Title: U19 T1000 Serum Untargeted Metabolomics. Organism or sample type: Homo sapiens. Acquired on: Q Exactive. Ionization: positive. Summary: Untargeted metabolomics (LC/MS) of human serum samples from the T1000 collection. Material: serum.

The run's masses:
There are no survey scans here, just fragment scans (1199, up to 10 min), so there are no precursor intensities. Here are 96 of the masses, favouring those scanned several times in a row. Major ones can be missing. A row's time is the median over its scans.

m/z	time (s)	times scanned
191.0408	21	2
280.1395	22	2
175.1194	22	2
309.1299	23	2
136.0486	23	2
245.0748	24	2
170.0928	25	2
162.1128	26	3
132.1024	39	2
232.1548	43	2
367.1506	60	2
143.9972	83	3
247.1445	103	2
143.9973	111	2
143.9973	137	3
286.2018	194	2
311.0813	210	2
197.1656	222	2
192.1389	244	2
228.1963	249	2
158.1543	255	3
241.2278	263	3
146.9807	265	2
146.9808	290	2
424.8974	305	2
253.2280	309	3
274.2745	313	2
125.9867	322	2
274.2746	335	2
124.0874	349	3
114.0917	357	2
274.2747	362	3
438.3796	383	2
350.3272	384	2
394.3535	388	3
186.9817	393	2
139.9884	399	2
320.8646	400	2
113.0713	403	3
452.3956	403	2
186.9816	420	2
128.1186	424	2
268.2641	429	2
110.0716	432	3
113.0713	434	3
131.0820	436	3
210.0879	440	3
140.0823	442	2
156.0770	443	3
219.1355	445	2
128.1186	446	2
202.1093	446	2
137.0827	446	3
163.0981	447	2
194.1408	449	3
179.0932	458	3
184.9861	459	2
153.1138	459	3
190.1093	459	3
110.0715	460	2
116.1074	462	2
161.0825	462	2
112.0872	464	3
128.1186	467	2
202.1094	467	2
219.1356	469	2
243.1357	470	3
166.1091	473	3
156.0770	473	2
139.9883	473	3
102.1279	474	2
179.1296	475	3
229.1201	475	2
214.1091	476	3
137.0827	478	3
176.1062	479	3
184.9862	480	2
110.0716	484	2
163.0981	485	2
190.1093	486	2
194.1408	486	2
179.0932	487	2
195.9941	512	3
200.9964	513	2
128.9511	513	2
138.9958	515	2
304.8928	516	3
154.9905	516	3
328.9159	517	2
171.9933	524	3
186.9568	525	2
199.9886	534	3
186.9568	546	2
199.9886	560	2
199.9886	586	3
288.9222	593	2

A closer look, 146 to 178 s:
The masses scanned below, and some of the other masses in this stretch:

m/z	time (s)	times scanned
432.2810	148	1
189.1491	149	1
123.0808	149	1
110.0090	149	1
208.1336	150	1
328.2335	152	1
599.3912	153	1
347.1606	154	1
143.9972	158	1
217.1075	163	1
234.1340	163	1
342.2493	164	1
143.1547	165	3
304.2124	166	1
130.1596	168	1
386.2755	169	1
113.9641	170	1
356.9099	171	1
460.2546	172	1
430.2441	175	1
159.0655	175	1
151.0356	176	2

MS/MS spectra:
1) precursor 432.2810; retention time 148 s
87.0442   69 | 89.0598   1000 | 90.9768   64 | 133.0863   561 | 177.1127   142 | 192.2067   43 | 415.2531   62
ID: [M+NH4]+ of C18H38O10, probably Nonaethylene glycol, OCCOCCOCCOCCOCCOCCOCCOCCOCCO.
Assigned peaks: m/z 177.1127 C8H17O4+ (*CCOCCOCCOCCO); m/z 133.0863 C6H13O3+ (*CCOCCOCCO); m/z 89.0598 C4H9O2+ (*CCOCCO); m/z 87.0442 C4H7O2+
Candidates for C18H38O10 [M+NH4]+, with the chance of each: Nonaethylene glycol, OCCOCCOCCOCCOCCOCCOCCOCCOCCO 0.86; none of these 0.14

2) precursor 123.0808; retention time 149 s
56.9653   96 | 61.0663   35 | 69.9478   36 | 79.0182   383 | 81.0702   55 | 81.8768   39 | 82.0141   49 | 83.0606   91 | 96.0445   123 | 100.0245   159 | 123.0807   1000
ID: Ion C8H11O+, likely [M+H]+ of C8H10O; structure open.

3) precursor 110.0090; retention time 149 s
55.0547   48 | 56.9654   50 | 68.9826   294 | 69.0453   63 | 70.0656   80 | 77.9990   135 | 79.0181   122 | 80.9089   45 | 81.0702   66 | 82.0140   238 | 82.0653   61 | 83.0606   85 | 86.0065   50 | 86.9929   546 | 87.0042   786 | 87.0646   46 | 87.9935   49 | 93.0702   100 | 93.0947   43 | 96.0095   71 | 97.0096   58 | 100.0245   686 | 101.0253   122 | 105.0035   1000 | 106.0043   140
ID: Probably not a sample metabolite as such: magnesium adduct ion, MgC3H4NO2+.

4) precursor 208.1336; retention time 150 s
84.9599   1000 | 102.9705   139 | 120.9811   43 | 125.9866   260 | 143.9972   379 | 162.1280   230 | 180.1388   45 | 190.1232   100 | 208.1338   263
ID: Tentative composition C12H18NO2+. The call may need more than this one scan. Some main peaks are unassigned, so the spectrum may be mixed.

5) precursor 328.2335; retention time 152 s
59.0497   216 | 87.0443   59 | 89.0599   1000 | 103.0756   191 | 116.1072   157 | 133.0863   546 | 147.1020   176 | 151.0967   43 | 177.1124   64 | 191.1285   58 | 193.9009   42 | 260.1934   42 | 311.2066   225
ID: Tentatively COCCOCCOCCOCCOCCOCCOC (C14H30O7, [M+NH4]+). Likely class: Organooxygen compounds.
Assigned peaks: m/z 311.2066 C14H31O7+ loss of NH3; m/z 177.1124 C8H17O4+; m/z 151.0967 C6H15O4+; m/z 147.1020 C7H15O3+; m/z 133.0863 C6H13O3+; m/z 103.0756 C5H11O2+; m/z 89.0599 C4H9O2+; m/z 87.0443 C4H7O2+; m/z 59.0497 C3H7O+
Candidates for C14H30O7 [M+NH4]+, with the chance of each: COCCOCCOCCOCCOCCOCCOC 0.59; none of these 0.41

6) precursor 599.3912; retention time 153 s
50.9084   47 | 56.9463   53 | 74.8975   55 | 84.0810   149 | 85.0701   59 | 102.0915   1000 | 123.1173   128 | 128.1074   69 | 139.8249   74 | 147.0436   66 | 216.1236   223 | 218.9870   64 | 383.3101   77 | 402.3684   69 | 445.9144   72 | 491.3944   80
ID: Small ions: 128.1074 C7H14NO+, 123.1173 C9H15+, 102.0915 C5H12NO+, 84.0810 C5H10N+. No formula scored well. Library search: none.

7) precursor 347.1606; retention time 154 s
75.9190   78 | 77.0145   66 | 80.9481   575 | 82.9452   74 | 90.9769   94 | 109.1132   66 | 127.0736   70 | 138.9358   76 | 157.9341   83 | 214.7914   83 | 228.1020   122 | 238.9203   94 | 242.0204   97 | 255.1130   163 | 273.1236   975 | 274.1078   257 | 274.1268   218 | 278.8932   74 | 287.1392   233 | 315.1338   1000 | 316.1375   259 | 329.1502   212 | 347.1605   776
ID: Tentative composition C18H23N2O5+. The call may need more than this one scan.
Assigned peaks: m/z 347.1605 C18H23N2O5+ precursor; m/z 329.1502 C18H21N2O4+ loss of H2O; m/z 315.1338 C17H19N2O4+ loss of CH4O; m/z 287.1392 C16H19N2O3+ loss of C2H4O2; m/z 274.1078 C15H16NO4+ loss of C3H7NO; m/z 273.1236 C15H17N2O3+ loss of C3H6O2; m/z 255.1130 C15H15N2O2+ loss of C3H8O3; m/z 228.1020 C14H14NO2+; m/z 77.0145 C4HN2+

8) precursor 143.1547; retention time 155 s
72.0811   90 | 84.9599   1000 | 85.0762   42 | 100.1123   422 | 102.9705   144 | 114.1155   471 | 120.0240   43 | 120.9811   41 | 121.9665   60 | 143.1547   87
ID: Ion C8H19N2+, likely [M+H]+ of C8H18N2; structure open. Some main peaks are unassigned, so the spectrum may be mixed.

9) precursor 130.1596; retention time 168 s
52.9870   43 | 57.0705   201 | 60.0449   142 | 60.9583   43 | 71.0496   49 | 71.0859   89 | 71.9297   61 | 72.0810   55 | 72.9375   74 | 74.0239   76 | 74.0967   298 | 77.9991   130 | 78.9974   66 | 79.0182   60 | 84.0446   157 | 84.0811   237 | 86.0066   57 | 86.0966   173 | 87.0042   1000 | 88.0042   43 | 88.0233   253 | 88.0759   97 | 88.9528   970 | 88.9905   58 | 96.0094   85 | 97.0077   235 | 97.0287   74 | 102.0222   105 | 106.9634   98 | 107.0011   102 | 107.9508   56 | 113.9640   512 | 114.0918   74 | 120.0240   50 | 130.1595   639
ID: Tentative composition C8H20N+. This scan alone may not settle the call. Some main peaks are unassigned, so the spectrum may be mixed.

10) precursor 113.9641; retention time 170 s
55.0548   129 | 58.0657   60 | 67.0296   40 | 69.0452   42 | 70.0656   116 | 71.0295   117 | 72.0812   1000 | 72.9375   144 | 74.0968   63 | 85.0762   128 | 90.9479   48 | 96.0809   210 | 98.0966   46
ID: No formula scored well. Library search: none.

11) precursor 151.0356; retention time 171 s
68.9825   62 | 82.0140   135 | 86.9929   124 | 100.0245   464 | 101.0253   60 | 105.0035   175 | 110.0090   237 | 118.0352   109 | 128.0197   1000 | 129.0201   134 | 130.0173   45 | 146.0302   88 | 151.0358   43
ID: Probably not a sample metabolite as such: magnesium adduct ion, MgC5H7N2O2+.

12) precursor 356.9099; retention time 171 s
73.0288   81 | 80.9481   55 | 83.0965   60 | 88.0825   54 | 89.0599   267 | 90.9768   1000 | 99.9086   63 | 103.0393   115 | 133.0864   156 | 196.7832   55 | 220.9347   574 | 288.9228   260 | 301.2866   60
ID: Small ions: 133.0864 C6H13O3+, 103.0393 C4H7O3+, 89.0599 C4H9O2+, 73.0288 C3H5O2+. No formula scored well. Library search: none.

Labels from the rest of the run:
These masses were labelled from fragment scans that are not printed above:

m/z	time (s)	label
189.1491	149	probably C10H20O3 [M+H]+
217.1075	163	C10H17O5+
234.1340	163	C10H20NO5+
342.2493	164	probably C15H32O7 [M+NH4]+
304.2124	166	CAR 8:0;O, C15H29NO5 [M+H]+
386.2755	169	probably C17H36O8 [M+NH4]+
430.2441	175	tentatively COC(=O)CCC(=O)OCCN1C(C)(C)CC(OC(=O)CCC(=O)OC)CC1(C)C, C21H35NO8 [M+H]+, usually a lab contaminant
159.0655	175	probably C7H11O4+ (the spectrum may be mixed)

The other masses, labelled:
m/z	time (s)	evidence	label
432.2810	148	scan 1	likely Nonaethylene glycol, C18H38O10 [M+NH4]+, usually a lab contaminant
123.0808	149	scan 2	probably C8H10O [M+H]+
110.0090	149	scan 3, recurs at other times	probably a magnesium adduct ion (perhaps background, or a peak's tail)
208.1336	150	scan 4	tentatively C12H18NO2+ (the spectrum may be mixed)
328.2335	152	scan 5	tentatively COCCOCCOCCOCCOCCOCCOC, C14H30O7 [M+NH4]+, usually a lab contaminant
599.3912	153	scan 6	unknown
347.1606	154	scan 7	tentatively C18H23N2O5+
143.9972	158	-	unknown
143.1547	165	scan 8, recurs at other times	probably C8H18N2 [M+H]+ (the spectrum may be mixed) (perhaps background, or a peak's tail)
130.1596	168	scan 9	tentatively C8H20N+ (the spectrum may be mixed)
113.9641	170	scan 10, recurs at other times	unknown (perhaps background, or a peak's tail)
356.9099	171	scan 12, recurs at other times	unknown (perhaps background, or a peak's tail)
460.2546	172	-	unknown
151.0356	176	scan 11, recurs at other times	probably a magnesium adduct ion (perhaps background, or a peak's tail)